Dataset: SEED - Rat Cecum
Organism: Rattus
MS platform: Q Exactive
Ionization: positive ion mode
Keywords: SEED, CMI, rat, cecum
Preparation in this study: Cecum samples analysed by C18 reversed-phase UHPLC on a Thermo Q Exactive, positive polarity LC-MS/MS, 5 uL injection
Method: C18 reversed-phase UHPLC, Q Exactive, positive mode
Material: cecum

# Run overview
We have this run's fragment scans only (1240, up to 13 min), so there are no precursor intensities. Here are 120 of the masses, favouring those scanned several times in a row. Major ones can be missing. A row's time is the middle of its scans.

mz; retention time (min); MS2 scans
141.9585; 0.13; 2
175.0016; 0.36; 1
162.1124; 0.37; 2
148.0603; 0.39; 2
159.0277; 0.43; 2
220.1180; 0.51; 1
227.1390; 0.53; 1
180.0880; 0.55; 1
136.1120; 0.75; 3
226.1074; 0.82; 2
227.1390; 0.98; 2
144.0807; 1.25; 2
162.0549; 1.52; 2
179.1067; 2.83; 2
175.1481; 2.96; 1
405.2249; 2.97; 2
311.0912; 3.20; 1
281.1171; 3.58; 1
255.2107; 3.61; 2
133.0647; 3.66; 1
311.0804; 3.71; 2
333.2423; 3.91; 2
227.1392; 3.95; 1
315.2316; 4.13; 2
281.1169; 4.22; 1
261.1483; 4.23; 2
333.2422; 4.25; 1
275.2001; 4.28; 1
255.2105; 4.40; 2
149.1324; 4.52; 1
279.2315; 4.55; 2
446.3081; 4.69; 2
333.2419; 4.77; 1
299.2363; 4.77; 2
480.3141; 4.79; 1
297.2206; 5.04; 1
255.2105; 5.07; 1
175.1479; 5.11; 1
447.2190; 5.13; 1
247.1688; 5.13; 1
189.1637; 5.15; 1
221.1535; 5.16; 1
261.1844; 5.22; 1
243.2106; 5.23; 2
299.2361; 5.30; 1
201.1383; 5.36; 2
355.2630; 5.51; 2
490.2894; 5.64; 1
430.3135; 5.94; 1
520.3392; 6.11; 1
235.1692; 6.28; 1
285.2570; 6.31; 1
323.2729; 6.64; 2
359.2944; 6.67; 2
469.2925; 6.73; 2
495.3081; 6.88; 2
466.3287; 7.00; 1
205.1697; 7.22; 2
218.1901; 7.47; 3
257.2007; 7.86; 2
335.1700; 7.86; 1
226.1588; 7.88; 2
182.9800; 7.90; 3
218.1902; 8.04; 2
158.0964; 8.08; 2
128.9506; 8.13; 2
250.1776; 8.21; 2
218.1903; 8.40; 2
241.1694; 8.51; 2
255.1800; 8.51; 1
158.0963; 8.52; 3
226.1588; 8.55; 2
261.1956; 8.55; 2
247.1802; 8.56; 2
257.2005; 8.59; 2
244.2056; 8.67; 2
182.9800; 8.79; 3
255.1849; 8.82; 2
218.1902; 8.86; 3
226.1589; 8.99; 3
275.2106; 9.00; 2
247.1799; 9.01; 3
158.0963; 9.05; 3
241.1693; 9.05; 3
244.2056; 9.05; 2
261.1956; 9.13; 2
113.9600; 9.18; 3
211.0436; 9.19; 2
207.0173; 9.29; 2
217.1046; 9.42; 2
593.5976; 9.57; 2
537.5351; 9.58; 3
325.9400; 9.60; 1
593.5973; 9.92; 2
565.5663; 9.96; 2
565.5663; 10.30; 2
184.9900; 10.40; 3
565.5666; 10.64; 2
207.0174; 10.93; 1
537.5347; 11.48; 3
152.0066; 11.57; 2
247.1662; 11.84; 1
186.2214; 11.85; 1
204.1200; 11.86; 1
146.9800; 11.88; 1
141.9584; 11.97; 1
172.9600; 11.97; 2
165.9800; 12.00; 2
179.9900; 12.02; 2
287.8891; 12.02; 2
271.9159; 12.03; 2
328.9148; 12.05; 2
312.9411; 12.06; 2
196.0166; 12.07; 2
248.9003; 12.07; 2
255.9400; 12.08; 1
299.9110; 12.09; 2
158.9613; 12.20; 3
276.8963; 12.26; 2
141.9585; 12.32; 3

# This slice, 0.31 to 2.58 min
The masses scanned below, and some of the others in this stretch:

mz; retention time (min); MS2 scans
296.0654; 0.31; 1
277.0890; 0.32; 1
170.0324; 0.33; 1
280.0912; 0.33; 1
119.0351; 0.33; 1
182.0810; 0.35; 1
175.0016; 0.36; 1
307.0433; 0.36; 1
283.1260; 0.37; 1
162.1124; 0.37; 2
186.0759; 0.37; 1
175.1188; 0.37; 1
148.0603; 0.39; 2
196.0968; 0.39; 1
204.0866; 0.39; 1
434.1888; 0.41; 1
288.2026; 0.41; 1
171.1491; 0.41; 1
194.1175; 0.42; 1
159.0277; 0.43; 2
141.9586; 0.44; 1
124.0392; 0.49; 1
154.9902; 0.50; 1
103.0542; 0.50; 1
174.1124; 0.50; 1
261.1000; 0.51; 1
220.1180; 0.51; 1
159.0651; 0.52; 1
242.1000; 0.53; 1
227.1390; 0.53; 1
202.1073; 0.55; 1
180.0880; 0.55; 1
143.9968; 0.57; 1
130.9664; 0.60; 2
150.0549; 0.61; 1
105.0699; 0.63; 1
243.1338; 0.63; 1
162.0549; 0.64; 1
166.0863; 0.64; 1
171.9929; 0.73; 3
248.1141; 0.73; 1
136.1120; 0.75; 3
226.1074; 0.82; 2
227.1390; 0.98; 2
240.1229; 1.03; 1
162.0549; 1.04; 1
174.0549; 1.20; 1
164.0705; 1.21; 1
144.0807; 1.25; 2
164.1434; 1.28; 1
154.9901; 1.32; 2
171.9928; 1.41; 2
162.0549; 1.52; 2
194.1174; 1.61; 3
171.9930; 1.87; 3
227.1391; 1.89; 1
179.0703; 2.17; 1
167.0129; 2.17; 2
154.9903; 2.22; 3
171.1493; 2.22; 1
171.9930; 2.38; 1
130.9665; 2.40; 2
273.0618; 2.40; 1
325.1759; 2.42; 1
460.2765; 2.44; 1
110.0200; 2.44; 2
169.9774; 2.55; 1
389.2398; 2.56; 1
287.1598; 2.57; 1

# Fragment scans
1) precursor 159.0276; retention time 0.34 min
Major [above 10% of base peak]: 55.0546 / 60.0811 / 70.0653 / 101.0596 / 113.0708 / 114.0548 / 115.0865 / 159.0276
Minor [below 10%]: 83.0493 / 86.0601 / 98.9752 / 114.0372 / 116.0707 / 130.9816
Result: Ion formula probably C5H4N4NaO+. May be an in-source fragment. Much of the strong signal is not assigned to this ion.

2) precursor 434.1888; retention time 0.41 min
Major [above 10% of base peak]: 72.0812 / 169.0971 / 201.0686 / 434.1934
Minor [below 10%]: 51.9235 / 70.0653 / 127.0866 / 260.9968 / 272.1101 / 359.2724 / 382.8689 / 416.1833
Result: Candidate ion formulas, none certain: C25H28N3O2S+ 0.55. Top candidate: [M+H]+ of C25H27N3O2S. Under C25H28N3O2S+: peaks explained: 272.1101 C16H18NOS+, 201.0686 C8H13N2O2S+, 169.0971 C8H13N2O2+, 127.0866 C6H11N2O+, 72.0812 C4H10N+, 70.0653 C4H8N+.

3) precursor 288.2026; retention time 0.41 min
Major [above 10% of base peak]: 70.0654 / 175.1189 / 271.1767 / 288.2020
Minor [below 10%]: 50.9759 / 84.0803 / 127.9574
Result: Ion C12H26N5O3+, likely [M+H]+ of C12H25N5O3; structure open. Estimated probability 0.97. Likely class: Carboxylic acids and derivatives.
Ranked candidates for C12H25N5O3 [M+H]+:
- Arginylleucine, CC(C)CC(NC(=O)C(N)CCCNC(=N)N)C(=O)O 0.13
- something else 0.87
Annotated peaks:
- 70.0654: C4H8N+
- 84.0803: C5H10N+
- 175.1189: C6H15N4O2+
- 271.1767: C12H23N4O3+ (loss of NH3)
- 288.2020: precursor

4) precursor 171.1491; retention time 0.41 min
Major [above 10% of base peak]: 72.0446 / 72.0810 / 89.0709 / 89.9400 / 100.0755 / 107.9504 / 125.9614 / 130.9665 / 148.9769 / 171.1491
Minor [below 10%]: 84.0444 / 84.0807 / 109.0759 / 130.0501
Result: Ion formula probably C9H19N2O+.

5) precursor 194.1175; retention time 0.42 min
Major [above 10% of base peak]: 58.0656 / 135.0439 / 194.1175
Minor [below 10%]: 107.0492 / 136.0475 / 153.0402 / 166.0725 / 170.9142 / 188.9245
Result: [M]+ of C11H16NO2; best candidate, uncertain: (4-carboxyphenyl)methyl-trimethylazanium, C[N+](C)(C)Cc1ccc(C(=O)O)cc1. Estimated probability 0.56.
Ranked candidates for C11H16NO2 [M]+:
- (4-carboxyphenyl)methyl-trimethylazanium, C[N+](C)(C)Cc1ccc(C(=O)O)cc1 0.56
- (3-carboxyphenyl)methyl-trimethylazanium, C[N+](C)(C)Cc1cccc(C(=O)O)c1 0.06
- something else 0.38
Annotated peaks:
- 58.0656: C3H8N+
- 135.0439: C8H7O2+ (loss of C3H9N)
- 194.1175: precursor

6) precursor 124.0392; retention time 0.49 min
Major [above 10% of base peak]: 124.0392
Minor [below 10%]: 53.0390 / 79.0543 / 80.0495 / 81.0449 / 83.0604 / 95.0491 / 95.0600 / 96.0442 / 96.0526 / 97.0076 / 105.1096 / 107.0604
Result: Composition C6H6NO2+; not identified further.

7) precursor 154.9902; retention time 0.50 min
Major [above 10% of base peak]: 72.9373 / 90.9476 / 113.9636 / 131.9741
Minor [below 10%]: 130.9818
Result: Likely inorganic or metal-containing ion. Estimated probability 0.80.

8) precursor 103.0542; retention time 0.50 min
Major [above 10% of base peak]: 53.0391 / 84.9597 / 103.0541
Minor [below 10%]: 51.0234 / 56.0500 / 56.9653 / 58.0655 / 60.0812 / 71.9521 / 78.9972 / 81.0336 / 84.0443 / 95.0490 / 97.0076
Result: Composition C8H7+; not identified further. This scan alone may not settle the call.

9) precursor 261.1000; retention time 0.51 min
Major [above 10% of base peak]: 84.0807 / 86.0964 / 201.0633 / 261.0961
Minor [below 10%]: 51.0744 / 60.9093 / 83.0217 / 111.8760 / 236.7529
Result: Low-mass fragments fit 86.0964 C5H12N+, 84.0807 C5H10N+. Commonly read as 86.0964 (leucine or isoleucine immonium), 84.0807 (lysine or pipecolate immonium), though other structures fit.

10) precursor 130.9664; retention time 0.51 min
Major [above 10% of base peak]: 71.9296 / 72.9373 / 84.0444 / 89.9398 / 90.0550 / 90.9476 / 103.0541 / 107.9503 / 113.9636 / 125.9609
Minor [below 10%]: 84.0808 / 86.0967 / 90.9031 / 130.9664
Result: Reads as iron adduct ion (FeC2H5NO2+). Estimated probability 0.97.

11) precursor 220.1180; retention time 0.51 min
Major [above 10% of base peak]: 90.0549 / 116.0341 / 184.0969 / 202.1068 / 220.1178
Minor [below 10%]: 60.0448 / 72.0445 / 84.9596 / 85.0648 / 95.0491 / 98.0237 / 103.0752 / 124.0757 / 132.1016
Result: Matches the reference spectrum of pantothenic acid. Formula C9H17NO5, ion [M+H]+, structure CC(C)(CO)C(O)C(=O)NCCC(=O)O. Belongs to Organic oxygen compounds > Organooxygen compounds.
Annotated peaks:
- 72.0445: C3H6NO+
- 85.0648: C5H9O+
- 90.0549: C3H8NO2+
- 95.0491: C6H7O+
- 98.0237: C4H4NO2+
- 103.0752: C5H11O2+ (piece *C(O)C(C)(C)CO)
- 116.0341: C4H6NO3+ (piece *C(=O)NCCC(=O)O)
- 124.0757: C7H10NO+
- 184.0969: C9H14NO3+ (loss of 2 H2O)
- 202.1068: C9H16NO4+ (loss of H2O)
- 220.1178: precursor

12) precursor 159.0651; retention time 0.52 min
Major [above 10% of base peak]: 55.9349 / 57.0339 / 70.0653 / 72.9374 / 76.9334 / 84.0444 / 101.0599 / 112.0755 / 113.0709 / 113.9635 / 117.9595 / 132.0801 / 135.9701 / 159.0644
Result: Low-mass fragments fit 113.0709 C5H9N2O+, 101.0599 C5H9O2+, 84.0444 C4H6NO+, 57.0339 C3H5O+. Commonly read as 84.0444 (glutamate or glutamine fragment), though other structures fit.

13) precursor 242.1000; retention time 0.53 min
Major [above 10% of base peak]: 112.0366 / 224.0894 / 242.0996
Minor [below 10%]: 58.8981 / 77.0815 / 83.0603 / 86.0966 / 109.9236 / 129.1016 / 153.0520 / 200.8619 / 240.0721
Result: Comes out with scan 11, and the two masses fit one molecule, C9H17NO5, as [M+H]+ there and [M+Na]+ here. Likely pantothenic acid, CC(C)(CO)C(O)C(=O)NCCC(=O)O (C9H17NO5, [M+Na]+). Estimated probability 0.83.
Ranked candidates for C9H17NO5 [M+Na]+:
- pantothenic acid, CC(C)(CO)C(O)C(=O)NCCC(=O)O 0.83
- something else 0.17
Annotated peaks:
- 86.0966: C5H12N+
- 112.0366: C3H7NNaO2+
- 153.0520: C6H10NaO3+ (loss of C3H7NO2)
- 224.0894: C9H15NNaO4+ (loss of H2O)
- 242.0996: precursor

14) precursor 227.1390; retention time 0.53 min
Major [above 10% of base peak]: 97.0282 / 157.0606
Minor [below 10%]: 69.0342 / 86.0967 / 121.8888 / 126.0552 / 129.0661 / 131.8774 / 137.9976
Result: [M+H]+ of C11H18N2O3; best candidate, uncertain: pentobarbital, CCCC(C)C1(CC)C(=O)NC(=O)NC1=O. Estimated probability 0.61.
Ranked candidates for C11H18N2O3 [M+H]+:
- pentobarbital, CCCC(C)C1(CC)C(=O)NC(=O)NC1=O 0.61
- Amobarbital, CCC1(CCC(C)C)C(=O)N=C(O)NC1=O 0.14
- 5-ethyl-5-pentan-3-yl-1,3-diazinane-2,4,6-trione, CCC(CC)C1(CC)C(=O)NC(=O)NC1=O 0.08
- something else 0.17
Annotated peaks:
- 69.0342: C4H5O+
- 86.0967: C5H12N+
- 97.0282: C5H5O2+
- 126.0552: C6H8NO2+
- 129.0661: C5H9N2O2+ (loss of C6H10O)
- 157.0606: C6H9N2O3+ (loss of C5H10)

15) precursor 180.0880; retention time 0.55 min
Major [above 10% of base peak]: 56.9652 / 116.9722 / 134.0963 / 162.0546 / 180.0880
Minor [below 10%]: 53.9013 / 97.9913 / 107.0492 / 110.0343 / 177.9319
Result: Low-mass fragments fit 134.0963 C9H12N+, 110.0343 C4H4N3O+, 107.0492 C7H7O+.

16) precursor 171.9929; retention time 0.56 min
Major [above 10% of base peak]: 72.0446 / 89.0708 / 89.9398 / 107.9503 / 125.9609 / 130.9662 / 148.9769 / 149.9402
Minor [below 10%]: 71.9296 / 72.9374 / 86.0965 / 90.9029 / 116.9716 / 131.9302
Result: Likely inorganic or metal-containing ion. Estimated probability 0.80.

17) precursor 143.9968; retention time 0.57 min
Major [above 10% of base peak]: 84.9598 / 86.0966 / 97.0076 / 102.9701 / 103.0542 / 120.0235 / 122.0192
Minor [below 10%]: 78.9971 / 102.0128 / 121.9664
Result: Likely inorganic or metal-containing ion. This scan alone may not settle the call. Estimated probability 0.78.

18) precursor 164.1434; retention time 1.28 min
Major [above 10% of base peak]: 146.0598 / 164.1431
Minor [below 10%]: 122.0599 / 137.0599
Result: Ion formula probably C11H18N+. This scan alone may not settle the call.

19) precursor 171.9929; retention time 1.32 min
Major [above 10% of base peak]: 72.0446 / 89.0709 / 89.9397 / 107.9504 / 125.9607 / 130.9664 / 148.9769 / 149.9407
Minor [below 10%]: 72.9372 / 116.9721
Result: Likely inorganic or metal-containing ion. Estimated probability 0.80.

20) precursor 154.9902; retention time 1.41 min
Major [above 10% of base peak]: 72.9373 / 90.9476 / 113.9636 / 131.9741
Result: Likely inorganic or metal-containing ion. Estimated probability 0.80.

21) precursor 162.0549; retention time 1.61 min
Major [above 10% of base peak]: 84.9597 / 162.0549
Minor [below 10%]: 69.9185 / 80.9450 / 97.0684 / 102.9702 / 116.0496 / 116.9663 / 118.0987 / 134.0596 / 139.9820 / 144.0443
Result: Ion formula probably C9H8NO2+.

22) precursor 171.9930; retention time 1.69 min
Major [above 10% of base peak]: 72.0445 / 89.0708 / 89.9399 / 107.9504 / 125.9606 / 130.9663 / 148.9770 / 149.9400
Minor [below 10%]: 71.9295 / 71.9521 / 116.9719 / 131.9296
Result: Likely inorganic or metal-containing ion. Estimated probability 0.80.

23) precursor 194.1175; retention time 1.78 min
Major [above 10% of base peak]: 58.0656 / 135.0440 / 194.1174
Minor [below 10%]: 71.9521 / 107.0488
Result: [M]+ of C11H16NO2; best candidate, uncertain: (4-carboxyphenyl)methyl-trimethylazanium, C[N+](C)(C)Cc1ccc(C(=O)O)cc1. Estimated probability 0.58.
Ranked candidates for C11H16NO2 [M]+:
- (4-carboxyphenyl)methyl-trimethylazanium, C[N+](C)(C)Cc1ccc(C(=O)O)cc1 0.58
- (3-carboxyphenyl)methyl-trimethylazanium, C[N+](C)(C)Cc1cccc(C(=O)O)c1 0.06
- something else 0.36
Annotated peaks:
- 58.0656: C3H8N+
- 107.0488: C7H7O+ (loss of C4H9NO)
- 135.0440: C8H7O2+ (loss of C3H9N)
- 194.1174: precursor

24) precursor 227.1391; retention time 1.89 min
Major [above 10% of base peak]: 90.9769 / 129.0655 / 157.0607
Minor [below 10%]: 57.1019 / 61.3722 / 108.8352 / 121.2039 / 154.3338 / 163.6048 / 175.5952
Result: Ion C11H19N2O3+, likely [M+H]+ of C11H18N2O3; structure open. This scan alone may not settle the call. Estimated probability 0.91.
Ranked candidates for C11H18N2O3 [M+H]+:
- pentobarbital, CCCC(C)C1(CC)C(=O)NC(=O)NC1=O 0.37
- 5-ethyl-5-pentan-3-yl-1,3-diazinane-2,4,6-trione, CCC(CC)C1(CC)C(=O)NC(=O)NC1=O 0.08
- Amobarbital, CCC1(CCC(C)C)C(=O)N=C(O)NC1=O 0.07
- something else 0.48
Annotated peaks:
- 129.0655: C5H9N2O2+ (loss of C6H10O)
- 157.0607: C6H9N2O3+ (loss of C5H10)

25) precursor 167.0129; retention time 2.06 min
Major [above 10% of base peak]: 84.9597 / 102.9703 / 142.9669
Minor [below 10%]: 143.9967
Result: Likely inorganic or metal-containing ion. Estimated probability 0.80.

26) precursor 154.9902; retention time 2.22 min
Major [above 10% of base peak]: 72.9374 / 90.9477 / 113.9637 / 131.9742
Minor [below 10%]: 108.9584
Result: Likely inorganic or metal-containing ion. Estimated probability 0.80.

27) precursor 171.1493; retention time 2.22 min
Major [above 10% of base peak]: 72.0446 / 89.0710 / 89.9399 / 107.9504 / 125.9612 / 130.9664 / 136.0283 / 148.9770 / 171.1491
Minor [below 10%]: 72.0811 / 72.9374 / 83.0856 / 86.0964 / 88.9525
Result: Ion formula probably C9H19N2O+. Much of the strong signal is not assigned to this ion.

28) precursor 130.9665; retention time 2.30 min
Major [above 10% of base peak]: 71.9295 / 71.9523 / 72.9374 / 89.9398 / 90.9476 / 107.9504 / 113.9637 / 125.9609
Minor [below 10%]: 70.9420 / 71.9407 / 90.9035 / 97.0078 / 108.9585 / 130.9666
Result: Likely inorganic or metal-containing ion. Estimated probability 0.80.

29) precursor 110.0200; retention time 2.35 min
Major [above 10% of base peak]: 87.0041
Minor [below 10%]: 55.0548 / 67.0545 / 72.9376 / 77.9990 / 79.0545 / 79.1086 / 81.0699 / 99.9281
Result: Likely inorganic or metal-containing ion. This scan alone may not settle the call. Estimated probability 0.90.

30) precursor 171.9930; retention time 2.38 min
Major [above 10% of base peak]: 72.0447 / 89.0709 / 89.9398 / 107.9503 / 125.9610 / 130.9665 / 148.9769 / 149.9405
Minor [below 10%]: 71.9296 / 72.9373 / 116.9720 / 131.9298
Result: Likely inorganic or metal-containing ion. Estimated probability 0.80.

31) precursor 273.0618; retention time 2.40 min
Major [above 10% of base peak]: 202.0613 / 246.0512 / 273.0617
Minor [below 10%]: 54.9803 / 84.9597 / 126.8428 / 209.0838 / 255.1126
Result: Ion formula probably C12H9N4O4+. This scan alone may not settle the call. Estimated probability 0.73.
Ranked candidates for C12H8N4O4 [M+H]+:
- 5-methyl-[1,3]benzodioxolo[5,6-g]pteridine-7,9-dione, Cn1c2nc(=O)[nH]c(=O)c-2nc2cc3c(cc21)OCO3 0.10
- something else 0.90
Annotated peaks:
- 202.0613: C10H8N3O2+ (loss of C2HNO2)
- 246.0512: C11H8N3O4+ (loss of HCN)
- 273.0617: precursor

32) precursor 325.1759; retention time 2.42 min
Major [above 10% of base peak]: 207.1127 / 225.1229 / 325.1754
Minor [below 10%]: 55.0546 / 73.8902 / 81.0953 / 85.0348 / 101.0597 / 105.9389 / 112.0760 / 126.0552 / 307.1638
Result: Ion formula probably C16H25N2O5+. This scan alone may not settle the call. Estimated probability 0.78.
Annotated peaks:
- 55.0546: C4H7+
- 101.0597: C5H9O2+
- 112.0760: C6H10NO+
- 126.0552: C6H8NO2+
- 207.1127: C11H15N2O2+
- 225.1229: C11H17N2O3+
- 325.1754: precursor

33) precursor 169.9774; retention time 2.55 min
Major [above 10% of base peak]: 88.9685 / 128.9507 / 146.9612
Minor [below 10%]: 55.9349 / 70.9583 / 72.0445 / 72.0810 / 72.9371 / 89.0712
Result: Likely inorganic or metal-containing ion. Estimated probability 0.80.

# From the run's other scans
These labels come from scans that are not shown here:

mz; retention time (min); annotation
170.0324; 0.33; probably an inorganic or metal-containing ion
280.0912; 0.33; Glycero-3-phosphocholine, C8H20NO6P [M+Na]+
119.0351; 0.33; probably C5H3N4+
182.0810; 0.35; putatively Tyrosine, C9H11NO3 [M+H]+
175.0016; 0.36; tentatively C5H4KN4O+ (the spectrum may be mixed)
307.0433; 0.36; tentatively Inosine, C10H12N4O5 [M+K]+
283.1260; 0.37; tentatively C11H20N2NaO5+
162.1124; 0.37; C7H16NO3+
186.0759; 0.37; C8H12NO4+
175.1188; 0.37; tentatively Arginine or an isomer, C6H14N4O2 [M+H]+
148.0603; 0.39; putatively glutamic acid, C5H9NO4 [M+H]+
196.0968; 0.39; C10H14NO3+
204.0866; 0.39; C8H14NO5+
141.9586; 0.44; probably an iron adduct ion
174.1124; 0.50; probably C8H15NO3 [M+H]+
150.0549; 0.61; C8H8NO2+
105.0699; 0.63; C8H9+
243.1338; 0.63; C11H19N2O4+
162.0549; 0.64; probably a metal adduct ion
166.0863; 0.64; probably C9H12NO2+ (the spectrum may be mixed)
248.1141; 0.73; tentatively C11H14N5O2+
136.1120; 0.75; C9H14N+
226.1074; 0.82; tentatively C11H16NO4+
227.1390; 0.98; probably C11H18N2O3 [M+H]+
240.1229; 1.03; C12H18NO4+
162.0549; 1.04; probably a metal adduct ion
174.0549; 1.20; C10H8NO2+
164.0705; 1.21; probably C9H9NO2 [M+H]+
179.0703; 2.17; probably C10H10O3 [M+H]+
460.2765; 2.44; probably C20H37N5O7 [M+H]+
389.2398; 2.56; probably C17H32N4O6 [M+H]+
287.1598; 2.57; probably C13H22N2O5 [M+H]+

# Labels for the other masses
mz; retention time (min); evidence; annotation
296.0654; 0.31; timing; probably [M+K]+ of the molecule that gives 280.0912 (Glycero-3-phosphocholine)
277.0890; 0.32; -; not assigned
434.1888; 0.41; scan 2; not assigned
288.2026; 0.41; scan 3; probably C12H25N5O3 [M+H]+
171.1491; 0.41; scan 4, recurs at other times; tentatively C9H19N2O+ (perhaps background, or a peak's tail)
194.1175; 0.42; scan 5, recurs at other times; tentatively (4-carboxyphenyl)methyl-trimethylazanium, C11H16NO2 [M]+, usually a lab contaminant (perhaps background, or a peak's tail)
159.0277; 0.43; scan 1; tentatively C5H4N4NaO+ (the spectrum may be mixed)
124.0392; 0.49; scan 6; probably C6H6NO2+
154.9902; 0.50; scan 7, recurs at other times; probably an inorganic or metal-containing ion (perhaps background, or a peak's tail)
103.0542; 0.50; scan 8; probably C8H7+
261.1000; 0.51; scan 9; not assigned
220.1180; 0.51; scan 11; putatively pantothenic acid, C9H17NO5 [M+H]+
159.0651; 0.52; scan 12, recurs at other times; not assigned (perhaps background, or a peak's tail)
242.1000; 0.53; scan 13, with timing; probably [M+Na]+ of the molecule that gives 220.1180 (putatively pantothenic acid)
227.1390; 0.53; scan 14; tentatively pentobarbital, C11H18N2O3 [M+H]+
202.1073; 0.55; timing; probably [M+H-H2O]+ of the molecule that gives 220.1180 (putatively pantothenic acid)
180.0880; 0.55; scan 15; not assigned
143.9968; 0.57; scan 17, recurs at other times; probably an inorganic or metal-containing ion (perhaps background, or a peak's tail)
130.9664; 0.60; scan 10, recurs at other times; probably an iron adduct ion (perhaps background, or a peak's tail)
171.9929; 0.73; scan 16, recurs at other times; probably an inorganic or metal-containing ion (perhaps background, or a peak's tail)
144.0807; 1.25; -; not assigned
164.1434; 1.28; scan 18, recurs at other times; tentatively C11H18N+ (perhaps background, or a peak's tail)
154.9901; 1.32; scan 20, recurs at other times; probably an inorganic or metal-containing ion (perhaps background, or a peak's tail)
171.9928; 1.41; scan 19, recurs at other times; probably an inorganic or metal-containing ion (perhaps background, or a peak's tail)
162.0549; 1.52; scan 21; tentatively C9H8NO2+
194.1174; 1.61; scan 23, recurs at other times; tentatively (4-carboxyphenyl)methyl-trimethylazanium, C11H16NO2 [M]+, usually a lab contaminant (perhaps background, or a peak's tail)
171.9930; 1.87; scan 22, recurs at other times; probably an inorganic or metal-containing ion (perhaps background, or a peak's tail)
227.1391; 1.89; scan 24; probably C11H18N2O3 [M+H]+
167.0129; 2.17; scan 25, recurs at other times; probably an inorganic or metal-containing ion (perhaps background, or a peak's tail)
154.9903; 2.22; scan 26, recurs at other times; probably an inorganic or metal-containing ion (perhaps background, or a peak's tail)
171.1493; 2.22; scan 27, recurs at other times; tentatively C9H19N2O+ (the spectrum may be mixed) (perhaps background, or a peak's tail)
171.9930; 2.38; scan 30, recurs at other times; probably an inorganic or metal-containing ion (perhaps background, or a peak's tail)
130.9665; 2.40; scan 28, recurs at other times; probably an inorganic or metal-containing ion (perhaps background, or a peak's tail)
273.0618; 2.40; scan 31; tentatively C12H9N4O4+
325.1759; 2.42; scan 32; tentatively C16H25N2O5+
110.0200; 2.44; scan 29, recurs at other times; probably an inorganic or metal-containing ion (perhaps background, or a peak's tail)
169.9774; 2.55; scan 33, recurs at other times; probably an inorganic or metal-containing ion (perhaps background, or a peak's tail)

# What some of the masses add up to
- At 0.33 min, 2 masses probably come from one molecule, Glycero-3-phosphocholine (C8H20NO6P): 280.0912 [M+Na]+ and 296.0654 [M+K]+.
- At 0.51 min, 3 masses probably come from one molecule, putatively pantothenic acid (C9H17NO5): 220.1180 [M+H]+, 242.1000 [M+Na]+ and 202.1073 [M+H-H2O]+.